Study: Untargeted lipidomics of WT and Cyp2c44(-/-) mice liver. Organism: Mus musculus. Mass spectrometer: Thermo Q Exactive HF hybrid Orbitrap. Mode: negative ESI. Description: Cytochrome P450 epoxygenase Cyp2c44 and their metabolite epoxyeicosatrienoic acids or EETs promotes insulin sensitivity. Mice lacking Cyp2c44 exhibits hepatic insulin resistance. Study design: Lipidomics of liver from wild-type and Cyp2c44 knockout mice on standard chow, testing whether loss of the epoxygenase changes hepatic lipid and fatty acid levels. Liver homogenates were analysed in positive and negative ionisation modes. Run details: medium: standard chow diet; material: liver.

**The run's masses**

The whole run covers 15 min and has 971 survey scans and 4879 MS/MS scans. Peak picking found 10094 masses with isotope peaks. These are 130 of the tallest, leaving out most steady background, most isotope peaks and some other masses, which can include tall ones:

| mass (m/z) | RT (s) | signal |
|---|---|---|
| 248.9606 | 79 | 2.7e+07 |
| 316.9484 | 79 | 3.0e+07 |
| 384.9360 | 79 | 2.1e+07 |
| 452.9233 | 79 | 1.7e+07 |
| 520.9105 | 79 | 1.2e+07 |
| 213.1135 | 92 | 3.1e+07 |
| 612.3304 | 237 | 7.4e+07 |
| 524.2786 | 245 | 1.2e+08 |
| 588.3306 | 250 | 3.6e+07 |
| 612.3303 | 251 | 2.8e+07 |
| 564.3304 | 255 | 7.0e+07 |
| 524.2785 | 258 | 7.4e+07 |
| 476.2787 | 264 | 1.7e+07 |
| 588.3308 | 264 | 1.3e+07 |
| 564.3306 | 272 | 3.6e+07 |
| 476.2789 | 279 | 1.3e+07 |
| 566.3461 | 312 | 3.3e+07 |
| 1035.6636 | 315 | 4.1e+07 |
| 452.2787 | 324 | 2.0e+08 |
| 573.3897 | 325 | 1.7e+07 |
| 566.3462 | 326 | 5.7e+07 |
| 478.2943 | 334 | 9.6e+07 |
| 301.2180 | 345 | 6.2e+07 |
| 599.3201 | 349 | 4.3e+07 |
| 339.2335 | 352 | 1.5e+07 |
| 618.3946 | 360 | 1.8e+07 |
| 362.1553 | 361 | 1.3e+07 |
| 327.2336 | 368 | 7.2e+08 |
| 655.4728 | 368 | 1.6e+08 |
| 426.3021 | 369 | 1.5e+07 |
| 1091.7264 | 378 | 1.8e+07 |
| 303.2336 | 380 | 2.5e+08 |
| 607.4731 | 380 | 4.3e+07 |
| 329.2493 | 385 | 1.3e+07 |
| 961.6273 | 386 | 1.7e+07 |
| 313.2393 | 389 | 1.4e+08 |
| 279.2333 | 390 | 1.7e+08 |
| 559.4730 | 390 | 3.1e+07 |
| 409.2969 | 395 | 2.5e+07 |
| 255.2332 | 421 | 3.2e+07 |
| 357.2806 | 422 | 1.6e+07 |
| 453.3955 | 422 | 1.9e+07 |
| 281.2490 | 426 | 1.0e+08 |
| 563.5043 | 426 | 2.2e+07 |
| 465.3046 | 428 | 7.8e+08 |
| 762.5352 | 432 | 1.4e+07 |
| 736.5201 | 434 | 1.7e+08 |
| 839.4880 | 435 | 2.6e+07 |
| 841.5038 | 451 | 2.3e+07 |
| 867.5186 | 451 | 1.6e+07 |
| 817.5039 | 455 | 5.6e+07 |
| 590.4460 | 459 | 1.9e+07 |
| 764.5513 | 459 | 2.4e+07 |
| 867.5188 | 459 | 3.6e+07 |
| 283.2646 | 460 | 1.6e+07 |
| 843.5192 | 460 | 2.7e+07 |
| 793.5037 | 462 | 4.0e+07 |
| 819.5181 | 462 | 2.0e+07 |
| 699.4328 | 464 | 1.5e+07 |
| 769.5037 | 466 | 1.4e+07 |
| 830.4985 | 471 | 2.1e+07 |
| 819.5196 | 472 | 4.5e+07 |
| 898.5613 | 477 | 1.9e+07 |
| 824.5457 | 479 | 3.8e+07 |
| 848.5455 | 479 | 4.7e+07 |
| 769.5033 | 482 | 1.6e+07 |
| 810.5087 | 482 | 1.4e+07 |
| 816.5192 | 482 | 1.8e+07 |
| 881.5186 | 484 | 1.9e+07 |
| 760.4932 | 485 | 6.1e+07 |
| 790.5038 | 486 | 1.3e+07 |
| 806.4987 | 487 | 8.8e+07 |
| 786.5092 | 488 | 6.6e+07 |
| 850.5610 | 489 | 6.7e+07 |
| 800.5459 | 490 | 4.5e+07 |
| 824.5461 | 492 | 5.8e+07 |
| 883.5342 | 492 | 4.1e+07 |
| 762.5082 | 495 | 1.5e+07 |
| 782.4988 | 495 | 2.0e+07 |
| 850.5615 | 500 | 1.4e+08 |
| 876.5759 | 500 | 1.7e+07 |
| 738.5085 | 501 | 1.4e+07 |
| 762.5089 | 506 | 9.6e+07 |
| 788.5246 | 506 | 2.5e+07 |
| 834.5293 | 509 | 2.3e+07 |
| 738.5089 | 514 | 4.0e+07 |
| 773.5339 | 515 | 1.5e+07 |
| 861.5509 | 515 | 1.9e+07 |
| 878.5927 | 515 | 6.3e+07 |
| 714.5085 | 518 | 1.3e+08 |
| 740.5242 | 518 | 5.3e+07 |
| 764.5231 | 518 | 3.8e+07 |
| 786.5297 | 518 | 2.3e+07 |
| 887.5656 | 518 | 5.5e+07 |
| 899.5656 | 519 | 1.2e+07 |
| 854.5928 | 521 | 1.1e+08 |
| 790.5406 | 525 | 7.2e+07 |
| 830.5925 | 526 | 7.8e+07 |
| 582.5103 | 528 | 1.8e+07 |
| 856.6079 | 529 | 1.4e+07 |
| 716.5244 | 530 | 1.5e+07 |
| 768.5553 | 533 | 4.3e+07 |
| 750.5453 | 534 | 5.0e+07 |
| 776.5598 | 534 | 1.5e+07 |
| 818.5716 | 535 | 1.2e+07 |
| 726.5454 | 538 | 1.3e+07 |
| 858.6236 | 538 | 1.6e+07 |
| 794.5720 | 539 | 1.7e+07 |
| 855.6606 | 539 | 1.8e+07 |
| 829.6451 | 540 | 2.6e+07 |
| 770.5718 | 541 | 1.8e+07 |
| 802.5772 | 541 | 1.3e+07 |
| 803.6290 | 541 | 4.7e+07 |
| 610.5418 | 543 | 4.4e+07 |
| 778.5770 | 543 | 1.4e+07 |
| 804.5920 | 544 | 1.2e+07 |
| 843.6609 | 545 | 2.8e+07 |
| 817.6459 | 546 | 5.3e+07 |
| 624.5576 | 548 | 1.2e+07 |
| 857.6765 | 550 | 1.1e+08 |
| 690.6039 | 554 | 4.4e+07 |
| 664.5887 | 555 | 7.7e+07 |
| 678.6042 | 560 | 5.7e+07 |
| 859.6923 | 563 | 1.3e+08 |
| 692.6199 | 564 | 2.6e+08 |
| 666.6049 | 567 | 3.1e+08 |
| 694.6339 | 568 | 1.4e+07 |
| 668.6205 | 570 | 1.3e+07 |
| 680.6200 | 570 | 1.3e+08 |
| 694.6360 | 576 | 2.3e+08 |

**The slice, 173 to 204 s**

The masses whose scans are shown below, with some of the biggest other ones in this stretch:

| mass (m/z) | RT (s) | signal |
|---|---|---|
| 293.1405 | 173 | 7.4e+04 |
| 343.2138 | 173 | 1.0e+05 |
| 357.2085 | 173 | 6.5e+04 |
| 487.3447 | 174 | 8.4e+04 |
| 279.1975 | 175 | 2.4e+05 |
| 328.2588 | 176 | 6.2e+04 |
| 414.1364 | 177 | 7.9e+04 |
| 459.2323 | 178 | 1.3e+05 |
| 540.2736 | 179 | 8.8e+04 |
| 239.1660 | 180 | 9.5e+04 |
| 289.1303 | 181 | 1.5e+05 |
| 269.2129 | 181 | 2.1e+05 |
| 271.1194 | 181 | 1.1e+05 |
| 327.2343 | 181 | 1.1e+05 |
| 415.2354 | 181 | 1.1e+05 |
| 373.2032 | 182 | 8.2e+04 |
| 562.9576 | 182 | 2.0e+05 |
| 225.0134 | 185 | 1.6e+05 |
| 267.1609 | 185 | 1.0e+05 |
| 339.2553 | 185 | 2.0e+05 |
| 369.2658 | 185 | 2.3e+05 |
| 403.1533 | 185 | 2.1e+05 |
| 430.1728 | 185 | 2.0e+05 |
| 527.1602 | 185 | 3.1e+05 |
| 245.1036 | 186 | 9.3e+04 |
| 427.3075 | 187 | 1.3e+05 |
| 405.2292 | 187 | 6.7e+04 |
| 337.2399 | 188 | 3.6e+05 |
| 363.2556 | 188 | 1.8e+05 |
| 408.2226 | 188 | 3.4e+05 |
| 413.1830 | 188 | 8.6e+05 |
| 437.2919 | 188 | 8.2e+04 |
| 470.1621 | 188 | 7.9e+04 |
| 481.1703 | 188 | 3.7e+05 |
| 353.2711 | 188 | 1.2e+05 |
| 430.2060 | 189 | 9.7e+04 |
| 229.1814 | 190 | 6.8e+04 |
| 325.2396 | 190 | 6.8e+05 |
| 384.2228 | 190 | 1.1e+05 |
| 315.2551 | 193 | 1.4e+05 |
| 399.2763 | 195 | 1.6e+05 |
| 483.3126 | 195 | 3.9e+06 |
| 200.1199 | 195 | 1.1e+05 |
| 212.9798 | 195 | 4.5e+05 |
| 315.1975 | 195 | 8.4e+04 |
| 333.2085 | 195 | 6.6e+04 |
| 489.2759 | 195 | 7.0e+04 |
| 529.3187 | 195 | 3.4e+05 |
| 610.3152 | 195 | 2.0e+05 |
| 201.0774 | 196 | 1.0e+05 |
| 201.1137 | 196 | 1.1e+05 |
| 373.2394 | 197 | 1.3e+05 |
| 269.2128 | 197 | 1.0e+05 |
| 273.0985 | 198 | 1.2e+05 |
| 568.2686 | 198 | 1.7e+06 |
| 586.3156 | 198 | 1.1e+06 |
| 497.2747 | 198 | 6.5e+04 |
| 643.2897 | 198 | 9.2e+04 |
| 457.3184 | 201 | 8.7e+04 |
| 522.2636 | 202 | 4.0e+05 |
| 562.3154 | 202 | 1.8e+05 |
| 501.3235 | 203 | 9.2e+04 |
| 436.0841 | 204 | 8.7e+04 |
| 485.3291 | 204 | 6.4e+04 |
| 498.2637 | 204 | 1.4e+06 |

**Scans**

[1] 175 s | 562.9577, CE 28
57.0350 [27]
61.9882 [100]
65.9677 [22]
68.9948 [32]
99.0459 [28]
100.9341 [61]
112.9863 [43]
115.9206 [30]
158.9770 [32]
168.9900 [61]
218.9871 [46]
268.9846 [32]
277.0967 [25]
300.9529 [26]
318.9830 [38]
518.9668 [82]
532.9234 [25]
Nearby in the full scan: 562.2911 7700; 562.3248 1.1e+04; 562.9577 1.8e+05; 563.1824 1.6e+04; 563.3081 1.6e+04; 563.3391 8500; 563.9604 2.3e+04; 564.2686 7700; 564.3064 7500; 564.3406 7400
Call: Likely inorganic or metal-containing ion. Estimated probability 0.80.

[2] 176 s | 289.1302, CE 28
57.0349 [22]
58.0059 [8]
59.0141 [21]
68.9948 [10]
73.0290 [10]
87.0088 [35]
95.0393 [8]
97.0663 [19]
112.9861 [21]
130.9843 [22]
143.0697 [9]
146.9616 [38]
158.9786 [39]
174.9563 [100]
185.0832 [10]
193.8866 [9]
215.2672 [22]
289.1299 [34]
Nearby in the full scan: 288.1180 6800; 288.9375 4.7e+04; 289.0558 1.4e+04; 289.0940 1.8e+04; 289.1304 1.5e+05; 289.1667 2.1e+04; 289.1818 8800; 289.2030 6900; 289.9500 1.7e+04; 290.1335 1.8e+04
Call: Probably not a sample metabolite as such: magnesium adduct ion, MgC12H24NO3Cl-. Estimated probability 0.54.

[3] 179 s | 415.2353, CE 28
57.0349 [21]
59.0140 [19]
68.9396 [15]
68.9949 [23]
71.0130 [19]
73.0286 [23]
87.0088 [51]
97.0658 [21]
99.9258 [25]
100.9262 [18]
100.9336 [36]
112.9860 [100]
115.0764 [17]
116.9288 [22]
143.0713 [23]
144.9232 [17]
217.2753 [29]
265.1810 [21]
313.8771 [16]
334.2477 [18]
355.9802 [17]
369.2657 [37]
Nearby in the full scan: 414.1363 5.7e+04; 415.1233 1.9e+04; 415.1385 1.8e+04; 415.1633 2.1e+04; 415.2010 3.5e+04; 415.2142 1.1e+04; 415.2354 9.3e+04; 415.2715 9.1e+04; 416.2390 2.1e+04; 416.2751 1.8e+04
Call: Low-mass fragments fit 143.0713 C7H11O3-, 115.0764 C6H11O2-, 97.0658 C6H9O-, 87.0088 C3H3O3-, 59.0140 C2H3O2-, 57.0349 C3H5O-. Formula: undetermined. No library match. The spectrum may be mixed.

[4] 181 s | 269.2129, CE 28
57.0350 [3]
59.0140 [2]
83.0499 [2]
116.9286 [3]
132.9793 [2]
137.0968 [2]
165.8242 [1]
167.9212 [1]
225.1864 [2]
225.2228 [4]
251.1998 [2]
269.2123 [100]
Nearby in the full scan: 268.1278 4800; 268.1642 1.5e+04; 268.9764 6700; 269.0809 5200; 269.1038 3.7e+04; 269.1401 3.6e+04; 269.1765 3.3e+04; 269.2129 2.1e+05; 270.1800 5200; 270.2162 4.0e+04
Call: Tentative composition C16H29O3-. Estimated probability 0.90.
Fragment ions:
- 57.0350 C3H5O-
- 59.0140 C2H3O2-
- 83.0499 C5H7O- (loss of C11H22O2)
- 137.0968 C9H13O- (loss of C7H16O2)
- 225.1864 C14H25O2- (loss of C2H4O)
- 225.2228 C15H29O- (loss of CO2)
- 269.2123 C16H29O3- (precursor)

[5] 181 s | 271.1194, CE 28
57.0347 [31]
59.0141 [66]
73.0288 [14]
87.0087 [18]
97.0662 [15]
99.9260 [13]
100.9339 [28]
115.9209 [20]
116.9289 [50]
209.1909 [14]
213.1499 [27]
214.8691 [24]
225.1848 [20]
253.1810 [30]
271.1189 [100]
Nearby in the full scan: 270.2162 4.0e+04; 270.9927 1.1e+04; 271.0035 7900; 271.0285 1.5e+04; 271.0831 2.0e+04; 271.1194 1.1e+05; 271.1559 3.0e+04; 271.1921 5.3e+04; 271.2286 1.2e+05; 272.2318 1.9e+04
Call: Tentative composition C13H19O6-. The spectrum may be mixed.

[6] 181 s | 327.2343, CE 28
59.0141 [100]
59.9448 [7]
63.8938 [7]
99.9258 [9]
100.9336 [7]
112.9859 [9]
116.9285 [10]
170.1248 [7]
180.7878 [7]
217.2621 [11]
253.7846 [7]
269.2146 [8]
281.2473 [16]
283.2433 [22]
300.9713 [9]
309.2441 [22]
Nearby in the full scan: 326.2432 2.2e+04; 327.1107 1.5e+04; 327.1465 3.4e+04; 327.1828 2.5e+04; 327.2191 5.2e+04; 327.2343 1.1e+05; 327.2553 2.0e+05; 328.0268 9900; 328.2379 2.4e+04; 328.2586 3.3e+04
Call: Low-mass fragments fit 59.0141 C2H3O2-. Formula candidates: C22H31O2-, score 0.10. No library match. The spectrum may be mixed.

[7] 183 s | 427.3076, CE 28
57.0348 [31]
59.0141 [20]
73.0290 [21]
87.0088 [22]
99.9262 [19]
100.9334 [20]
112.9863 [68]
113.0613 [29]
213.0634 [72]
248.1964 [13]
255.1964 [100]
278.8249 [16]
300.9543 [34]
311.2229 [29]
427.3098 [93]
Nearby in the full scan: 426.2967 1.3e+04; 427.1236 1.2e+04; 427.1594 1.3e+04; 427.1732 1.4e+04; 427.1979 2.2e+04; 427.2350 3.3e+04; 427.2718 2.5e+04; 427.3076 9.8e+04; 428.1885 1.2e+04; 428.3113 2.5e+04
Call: Ion C24H43O6-, likely [M-H]- of C24H44O6; structure open. Estimated probability 0.71. The spectrum may be mixed.
Possible structures for C24H44O6 [M-H]- (probability):
- CCCCCC1OC(=O)C(C)C(O)C(C)C(O)C(C)CC(C)C(=O)C(C)C(O)C1C (0.09)
- CCC1OC(=O)C(C)C(O)C(C)C(O)C(C)CC(C)CC(C)C(=O)C(C)C(O)C1C (0.06)
- none of these (0.85)
Fragment ions:
- 57.0348 C3H5O-
- 59.0141 C2H3O2-
- 73.0290 C3H5O2-
- 87.0088 C3H3O3-
- 113.0613 C6H9O2-
- 255.1964 C15H27O3- (loss of C9H16O3)
- 311.2229 C18H31O4- (loss of C6H12O2)
- 427.3098 C24H43O6- (precursor)

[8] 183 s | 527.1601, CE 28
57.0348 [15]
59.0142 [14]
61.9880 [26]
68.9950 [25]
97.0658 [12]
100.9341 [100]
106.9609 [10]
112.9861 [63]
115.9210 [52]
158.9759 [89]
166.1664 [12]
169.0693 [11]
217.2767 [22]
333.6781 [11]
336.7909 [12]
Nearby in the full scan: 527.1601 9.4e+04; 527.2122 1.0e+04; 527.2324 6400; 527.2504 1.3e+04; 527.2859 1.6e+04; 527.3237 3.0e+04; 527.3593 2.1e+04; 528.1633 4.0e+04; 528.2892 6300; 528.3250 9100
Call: Low-mass fragments fit 97.0658 C6H9O-, 59.0142 C2H3O2-, 57.0348 C3H5O-. Formula: undetermined. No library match. The spectrum may be mixed.

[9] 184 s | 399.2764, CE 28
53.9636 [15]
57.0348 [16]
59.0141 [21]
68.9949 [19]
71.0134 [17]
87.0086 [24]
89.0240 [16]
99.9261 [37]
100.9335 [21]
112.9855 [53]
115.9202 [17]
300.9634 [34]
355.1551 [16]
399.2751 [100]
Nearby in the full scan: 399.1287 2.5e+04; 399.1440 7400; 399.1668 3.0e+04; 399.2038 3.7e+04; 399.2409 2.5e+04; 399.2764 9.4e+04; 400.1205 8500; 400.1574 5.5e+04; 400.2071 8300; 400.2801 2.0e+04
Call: Tentative composition C22H39O6-. Another ion of the same compound would help confirm this. Much of the strong signal is not assigned to this ion. The spectrum may be mixed.

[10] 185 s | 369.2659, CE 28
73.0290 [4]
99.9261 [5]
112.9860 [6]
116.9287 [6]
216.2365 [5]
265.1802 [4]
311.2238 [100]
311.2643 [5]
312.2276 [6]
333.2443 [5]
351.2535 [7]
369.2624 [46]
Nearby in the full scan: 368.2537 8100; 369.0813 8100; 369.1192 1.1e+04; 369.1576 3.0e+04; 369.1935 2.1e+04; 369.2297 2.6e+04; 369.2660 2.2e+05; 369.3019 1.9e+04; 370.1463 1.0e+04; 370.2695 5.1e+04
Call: The ion is C21H37O5-. A better scan would help confirm this. Estimated probability 0.91.
Fragment ions:
- 73.0290 C3H5O2-
- 311.2238 C18H31O4- (loss of C3H6O)
- 333.2443 C21H33O3- (loss of 2 H2O)
- 351.2535 C21H35O4- (loss of H2O)
- 369.2624 C21H37O5- (precursor)

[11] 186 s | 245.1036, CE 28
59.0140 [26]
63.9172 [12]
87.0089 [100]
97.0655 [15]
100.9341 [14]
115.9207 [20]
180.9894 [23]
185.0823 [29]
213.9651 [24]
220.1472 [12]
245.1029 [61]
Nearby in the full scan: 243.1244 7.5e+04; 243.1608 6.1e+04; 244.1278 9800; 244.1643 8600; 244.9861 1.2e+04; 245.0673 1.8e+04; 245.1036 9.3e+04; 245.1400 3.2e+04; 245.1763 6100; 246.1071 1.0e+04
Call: The ion is C11H17O6-. Estimated probability 0.99.
Fragment ions:
- 59.0140 C2H3O2- (loss of C9H14O4)
- 87.0089 C3H3O3- (loss of C8H14O3)
- 97.0655 C6H9O- (loss of C5H8O5)
- 185.0823 C9H13O4- (loss of C2H4O2)
- 245.1029 C11H17O6- (precursor)

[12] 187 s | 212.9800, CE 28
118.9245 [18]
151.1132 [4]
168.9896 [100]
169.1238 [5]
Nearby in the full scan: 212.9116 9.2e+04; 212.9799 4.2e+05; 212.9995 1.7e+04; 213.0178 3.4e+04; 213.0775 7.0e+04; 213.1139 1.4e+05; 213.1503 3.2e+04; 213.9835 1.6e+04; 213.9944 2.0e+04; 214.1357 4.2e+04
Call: Likely PFBA, O=C(O)C(F)(F)C(F)(F)C(F)(F)F or a close isomer (C4HF7O2, [M-H]-). Estimated probability 0.84.
Possible structures for C4HF7O2 [M-H]- (probability):
- PFBA, O=C(O)C(F)(F)C(F)(F)C(F)(F)F (0.48)
- none of these (0.52)
Fragment ions:
- 168.9896 C3F7- (loss of CO2)

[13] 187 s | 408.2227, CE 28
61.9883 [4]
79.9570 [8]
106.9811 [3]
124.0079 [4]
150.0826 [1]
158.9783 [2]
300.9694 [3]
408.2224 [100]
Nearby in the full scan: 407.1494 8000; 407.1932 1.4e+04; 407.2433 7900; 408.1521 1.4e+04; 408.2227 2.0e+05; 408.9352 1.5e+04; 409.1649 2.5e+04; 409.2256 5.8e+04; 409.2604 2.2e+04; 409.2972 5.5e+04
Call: Formula candidates: C22H34NO4S-, score 0.21. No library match.

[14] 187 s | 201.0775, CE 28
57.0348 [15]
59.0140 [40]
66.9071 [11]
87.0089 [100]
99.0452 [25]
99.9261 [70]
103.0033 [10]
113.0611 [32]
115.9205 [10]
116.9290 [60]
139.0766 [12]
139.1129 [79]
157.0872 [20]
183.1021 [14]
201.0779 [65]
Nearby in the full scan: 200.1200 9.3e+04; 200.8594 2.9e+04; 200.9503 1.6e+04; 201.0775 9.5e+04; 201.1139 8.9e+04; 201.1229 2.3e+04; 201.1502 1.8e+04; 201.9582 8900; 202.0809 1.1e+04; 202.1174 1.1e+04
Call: Tentative composition C9H13O5-. This spectrum alone may not be enough to confirm it. Estimated probability 0.60. The spectrum may be mixed.
Fragment ions:
- 57.0348 C3H5O- (loss of C6H8O4)
- 59.0140 C2H3O2- (loss of C7H10O3)
- 87.0089 C3H3O3- (loss of C6H10O2)
- 99.0452 C5H7O2- (loss of C4H6O3)
- 103.0033 C3H3O4- (loss of C6H10O)
- 113.0611 C6H9O2- (loss of C3H4O3)
- 139.0766 C8H11O2- (loss of CH2O3)
- 157.0872 C8H13O3- (loss of CO2)
- 201.0779 C9H13O5- (precursor)

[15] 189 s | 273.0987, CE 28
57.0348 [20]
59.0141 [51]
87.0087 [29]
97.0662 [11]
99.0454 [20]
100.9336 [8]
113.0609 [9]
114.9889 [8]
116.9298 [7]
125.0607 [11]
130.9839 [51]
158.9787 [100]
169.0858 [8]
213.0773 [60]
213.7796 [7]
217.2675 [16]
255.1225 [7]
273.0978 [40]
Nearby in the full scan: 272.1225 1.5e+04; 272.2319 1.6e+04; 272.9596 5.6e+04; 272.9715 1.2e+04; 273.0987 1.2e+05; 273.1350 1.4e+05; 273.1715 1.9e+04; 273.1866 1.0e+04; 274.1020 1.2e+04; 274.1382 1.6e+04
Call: The ion is C12H17O7-. Estimated probability 0.92. The spectrum may be mixed.
Fragment ions:
- 57.0348 C3H5O-
- 59.0141 C2H3O2-
- 87.0087 C3H3O3- (loss of C9H14O4)
- 97.0662 C6H9O- (loss of C6H8O6)
- 99.0454 C5H7O2- (loss of C7H10O5)
- 113.0609 C6H9O2- (loss of C6H8O5)
- 125.0607 C7H9O2- (loss of C5H8O5)
- 213.0773 C10H13O5- (loss of C2H4O2)
- 273.0978 C12H17O7- (precursor)

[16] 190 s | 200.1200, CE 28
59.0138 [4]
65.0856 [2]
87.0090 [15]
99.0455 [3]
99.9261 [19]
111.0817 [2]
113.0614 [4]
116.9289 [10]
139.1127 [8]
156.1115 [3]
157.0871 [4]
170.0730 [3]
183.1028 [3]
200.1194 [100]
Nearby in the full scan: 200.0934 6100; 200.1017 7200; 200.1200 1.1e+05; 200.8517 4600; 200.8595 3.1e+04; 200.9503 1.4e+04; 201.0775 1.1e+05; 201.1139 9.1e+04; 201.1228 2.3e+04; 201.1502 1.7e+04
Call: Low-mass fragments fit 170.0730 C10H8N3-, 139.1127 C9H15O-. Formula: undetermined. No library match.

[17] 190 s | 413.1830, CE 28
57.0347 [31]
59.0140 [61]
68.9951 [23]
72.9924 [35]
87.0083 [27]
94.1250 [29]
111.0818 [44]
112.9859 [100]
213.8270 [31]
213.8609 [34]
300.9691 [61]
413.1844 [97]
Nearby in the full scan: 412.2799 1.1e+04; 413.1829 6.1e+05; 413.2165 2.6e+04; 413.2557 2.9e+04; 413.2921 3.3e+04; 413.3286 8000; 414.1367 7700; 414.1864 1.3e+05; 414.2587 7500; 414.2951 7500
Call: Low-mass fragments fit 111.0818 C7H11O-, 87.0083 C3H3O3-, 59.0140 C2H3O2-, 57.0347 C3H5O-. Formula: undetermined. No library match.

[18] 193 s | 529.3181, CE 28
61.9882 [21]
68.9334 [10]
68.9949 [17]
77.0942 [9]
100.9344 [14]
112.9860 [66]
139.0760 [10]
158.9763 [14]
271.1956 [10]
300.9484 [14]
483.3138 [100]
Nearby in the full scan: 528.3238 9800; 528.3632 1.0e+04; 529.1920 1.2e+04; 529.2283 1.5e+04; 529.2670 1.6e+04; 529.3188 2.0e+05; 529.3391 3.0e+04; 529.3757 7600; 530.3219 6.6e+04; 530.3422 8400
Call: Tentative composition C31H45O7-. Another ion of the same compound would help confirm this. Much of the strong signal is not assigned to this ion.

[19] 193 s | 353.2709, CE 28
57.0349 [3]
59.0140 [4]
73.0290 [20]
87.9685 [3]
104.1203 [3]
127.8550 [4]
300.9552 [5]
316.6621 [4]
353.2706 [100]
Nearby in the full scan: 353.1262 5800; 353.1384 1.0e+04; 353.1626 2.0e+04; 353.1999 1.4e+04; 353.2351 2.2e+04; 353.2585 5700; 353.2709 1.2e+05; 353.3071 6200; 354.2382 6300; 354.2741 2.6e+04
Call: Tentative composition C21H37O4-. Estimated probability 0.82.
Fragment ions:
- 57.0349 C3H5O-
- 59.0140 C2H3O2-
- 73.0290 C3H5O2-
- 353.2706 C21H37O4- (precursor)

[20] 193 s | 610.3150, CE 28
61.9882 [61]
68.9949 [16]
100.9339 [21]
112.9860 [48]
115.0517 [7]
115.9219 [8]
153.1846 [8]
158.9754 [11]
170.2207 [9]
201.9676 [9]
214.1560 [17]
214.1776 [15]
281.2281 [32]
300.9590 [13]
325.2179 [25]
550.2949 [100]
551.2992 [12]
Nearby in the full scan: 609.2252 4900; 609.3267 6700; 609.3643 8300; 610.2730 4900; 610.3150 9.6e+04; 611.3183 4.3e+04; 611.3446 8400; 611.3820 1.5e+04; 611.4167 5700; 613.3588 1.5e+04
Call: Tentative composition C31H49NO9P-. Estimated probability 0.82.
Fragment ions:
- 281.2281 C21H29-
- 325.2179 C22H29O2-
- 550.2949 C29H45NO7P- (loss of C2H4O2)

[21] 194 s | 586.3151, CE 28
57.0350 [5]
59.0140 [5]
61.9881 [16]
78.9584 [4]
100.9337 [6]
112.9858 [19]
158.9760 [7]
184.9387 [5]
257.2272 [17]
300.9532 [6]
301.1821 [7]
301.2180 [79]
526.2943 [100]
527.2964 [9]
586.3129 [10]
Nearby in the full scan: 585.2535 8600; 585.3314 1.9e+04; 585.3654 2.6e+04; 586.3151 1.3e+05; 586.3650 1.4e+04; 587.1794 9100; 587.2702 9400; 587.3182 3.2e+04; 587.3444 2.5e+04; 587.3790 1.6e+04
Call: [M+HCOO]- of LPC 20:5, C28H48NO7P (rule-based lipid annotation).
Fragment ions:
- 57.0350 C3H5O-
- 59.0140 C2H3O2-
- 78.9584 O3P-
- 257.2272 C19H29-
- 301.1821 C19H25O3-
- 301.2180 C20H29O2-
- 526.2943 C27H45NO7P- (loss of C2H4O2)
- 586.3129 C29H49NO9P- (precursor)

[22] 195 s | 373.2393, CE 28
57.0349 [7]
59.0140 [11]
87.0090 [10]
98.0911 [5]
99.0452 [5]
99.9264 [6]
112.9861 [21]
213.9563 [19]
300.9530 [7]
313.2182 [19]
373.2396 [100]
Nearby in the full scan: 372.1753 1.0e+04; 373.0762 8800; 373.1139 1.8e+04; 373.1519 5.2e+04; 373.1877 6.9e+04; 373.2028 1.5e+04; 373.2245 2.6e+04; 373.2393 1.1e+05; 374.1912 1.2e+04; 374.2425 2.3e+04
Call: Tentative composition C23H33O4-. A better scan would help confirm this. The spectrum may be mixed.

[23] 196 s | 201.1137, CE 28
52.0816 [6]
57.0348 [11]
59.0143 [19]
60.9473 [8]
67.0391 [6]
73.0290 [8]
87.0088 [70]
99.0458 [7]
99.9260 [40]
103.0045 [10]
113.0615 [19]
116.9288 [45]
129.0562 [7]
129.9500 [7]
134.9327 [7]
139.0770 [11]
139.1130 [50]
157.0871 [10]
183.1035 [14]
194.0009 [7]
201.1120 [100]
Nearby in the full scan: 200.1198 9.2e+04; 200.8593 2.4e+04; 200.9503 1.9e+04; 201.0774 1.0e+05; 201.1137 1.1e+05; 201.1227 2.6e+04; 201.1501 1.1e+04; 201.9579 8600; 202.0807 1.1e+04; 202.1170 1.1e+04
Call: Low-mass fragments fit 157.0871 C8H13O3-, 139.1130 C9H15O-, 139.0770 C8H11O2-, 129.0562 C6H9O3-, 113.0615 C6H9O2-, 103.0045 C3H3O4-, 99.0458 C5H7O2-, 87.0088 C3H3O3-, 73.0290 C3H5O2-, 59.0143 C2H3O2-, 57.0348 C3H5O-. Formula: undetermined. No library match. The spectrum may be mixed.

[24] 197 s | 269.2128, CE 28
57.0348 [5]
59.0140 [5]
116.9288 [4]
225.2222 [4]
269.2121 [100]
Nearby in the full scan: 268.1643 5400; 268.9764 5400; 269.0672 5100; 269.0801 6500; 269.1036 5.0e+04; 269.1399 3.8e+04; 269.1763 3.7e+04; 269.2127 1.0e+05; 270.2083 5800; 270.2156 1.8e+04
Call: The ion is C16H29O3-. Estimated probability 0.96.
Fragment ions:
- 57.0348 C3H5O-
- 59.0140 C2H3O2-
- 225.2222 C15H29O- (loss of CO2)
- 269.2121 C16H29O3- (precursor)

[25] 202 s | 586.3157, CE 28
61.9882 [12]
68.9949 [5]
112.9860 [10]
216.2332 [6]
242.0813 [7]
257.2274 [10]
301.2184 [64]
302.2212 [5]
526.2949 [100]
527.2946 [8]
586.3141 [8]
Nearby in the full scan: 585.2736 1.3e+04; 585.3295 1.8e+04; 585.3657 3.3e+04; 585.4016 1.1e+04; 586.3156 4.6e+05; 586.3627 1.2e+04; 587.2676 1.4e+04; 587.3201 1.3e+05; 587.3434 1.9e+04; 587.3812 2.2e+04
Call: Fragments are those of a lysophosphatidylcholine. Mass fits LPC 20:5, C28H48NO7P, as [M+HCOO]-.
Fragment ions:
- 216.2332 C13H30NO-
- 242.0813 C7H17NO6P-
- 257.2274 C19H29-
- 301.2184 C20H29O2-
- 526.2949 C27H45NO7P- (loss of C2H4O2)
- 586.3141 C29H49NO9P- (precursor)

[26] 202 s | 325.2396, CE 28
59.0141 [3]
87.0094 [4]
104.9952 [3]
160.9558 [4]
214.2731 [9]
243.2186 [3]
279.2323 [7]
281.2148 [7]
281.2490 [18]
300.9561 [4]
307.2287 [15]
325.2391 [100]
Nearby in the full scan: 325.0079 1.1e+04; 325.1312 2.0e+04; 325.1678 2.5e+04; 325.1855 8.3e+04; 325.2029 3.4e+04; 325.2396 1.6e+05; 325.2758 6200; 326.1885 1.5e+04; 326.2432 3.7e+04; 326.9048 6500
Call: The ion is C19H33O4-. Estimated probability 0.99.
Fragment ions:
- 59.0141 C2H3O2-
- 87.0094 C3H3O3-
- 281.2490 C18H33O2- (loss of CO2)
- 307.2287 C19H31O3- (loss of H2O)
- 325.2391 C19H33O4- (precursor)

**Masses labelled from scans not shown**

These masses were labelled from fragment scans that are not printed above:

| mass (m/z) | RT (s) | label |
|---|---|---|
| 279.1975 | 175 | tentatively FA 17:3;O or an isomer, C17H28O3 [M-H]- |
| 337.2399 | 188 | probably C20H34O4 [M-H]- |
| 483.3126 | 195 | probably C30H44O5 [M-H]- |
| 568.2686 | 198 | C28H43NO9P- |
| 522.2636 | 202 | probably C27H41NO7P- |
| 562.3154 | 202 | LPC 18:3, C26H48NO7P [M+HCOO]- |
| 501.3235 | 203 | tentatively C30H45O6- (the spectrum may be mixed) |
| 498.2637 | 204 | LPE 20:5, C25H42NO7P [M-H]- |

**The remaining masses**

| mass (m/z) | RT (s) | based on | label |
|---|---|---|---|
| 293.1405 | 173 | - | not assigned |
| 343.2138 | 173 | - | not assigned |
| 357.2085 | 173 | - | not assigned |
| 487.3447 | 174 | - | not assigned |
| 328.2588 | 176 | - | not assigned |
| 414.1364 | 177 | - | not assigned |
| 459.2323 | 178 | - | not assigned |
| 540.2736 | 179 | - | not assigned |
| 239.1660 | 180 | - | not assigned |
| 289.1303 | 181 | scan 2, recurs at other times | probably a magnesium adduct ion (perhaps background, or a peak's tail) |
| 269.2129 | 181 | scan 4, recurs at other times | tentatively C16H29O3- (perhaps background, or a peak's tail) |
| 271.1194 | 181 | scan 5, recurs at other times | tentatively C13H19O6- (the spectrum may be mixed) (perhaps background, or a peak's tail) |
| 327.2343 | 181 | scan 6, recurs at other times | not assigned (perhaps background, or a peak's tail) |
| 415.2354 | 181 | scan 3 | not assigned |
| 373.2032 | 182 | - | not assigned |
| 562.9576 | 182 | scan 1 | probably an inorganic or metal-containing ion |
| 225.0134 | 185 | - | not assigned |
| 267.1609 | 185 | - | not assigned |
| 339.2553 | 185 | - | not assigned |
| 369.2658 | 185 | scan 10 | probably C21H37O5- |
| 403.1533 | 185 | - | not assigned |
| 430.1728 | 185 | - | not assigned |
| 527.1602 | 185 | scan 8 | not assigned |
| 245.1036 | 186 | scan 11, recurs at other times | C11H17O6- (perhaps background, or a peak's tail) |
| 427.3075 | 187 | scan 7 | probably C24H44O6 [M-H]- (the spectrum may be mixed) |
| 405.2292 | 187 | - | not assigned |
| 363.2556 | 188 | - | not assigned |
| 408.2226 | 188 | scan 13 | not assigned |
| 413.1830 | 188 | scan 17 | not assigned |
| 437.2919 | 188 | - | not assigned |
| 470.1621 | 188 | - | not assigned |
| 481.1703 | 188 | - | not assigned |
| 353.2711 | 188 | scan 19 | tentatively C21H37O4- |
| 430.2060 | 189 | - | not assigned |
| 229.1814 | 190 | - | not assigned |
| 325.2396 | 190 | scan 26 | C19H33O4- |
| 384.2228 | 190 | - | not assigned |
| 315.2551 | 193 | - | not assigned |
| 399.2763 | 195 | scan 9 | tentatively C22H39O6- (the spectrum may be mixed) |
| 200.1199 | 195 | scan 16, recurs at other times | not assigned (perhaps background, or a peak's tail) |
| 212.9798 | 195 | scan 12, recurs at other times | likely PFBA or an isomer, C4HF7O2 [M-H]-, usually a lab contaminant (perhaps background, or a peak's tail) |
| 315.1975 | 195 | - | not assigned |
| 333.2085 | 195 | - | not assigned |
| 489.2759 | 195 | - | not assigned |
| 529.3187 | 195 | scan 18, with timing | probably [M+HCOO]- of the molecule that gives 483.3126 (C30H44O5) |
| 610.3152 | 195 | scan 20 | tentatively C31H49NO9P- |
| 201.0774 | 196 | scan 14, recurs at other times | tentatively C9H13O5- (the spectrum may be mixed) (perhaps background, or a peak's tail) |
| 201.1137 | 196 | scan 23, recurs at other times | not assigned (perhaps background, or a peak's tail) |
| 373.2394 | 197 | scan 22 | tentatively C23H33O4- (the spectrum may be mixed) |
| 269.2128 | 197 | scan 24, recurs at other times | C16H29O3- (perhaps background, or a peak's tail) |
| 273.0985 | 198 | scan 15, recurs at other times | C12H17O7- (the spectrum may be mixed) (perhaps background, or a peak's tail) |
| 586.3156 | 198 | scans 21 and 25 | LPC 20:5, C28H48NO7P [M+HCOO]- |
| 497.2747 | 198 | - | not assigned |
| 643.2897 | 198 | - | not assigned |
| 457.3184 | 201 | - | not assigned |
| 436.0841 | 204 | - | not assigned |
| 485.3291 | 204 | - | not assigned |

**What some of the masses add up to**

- At 195 s, 2 masses probably come from one molecule, C30H44O5: 483.3126 [M-H]- and 529.3187 [M+HCOO]-.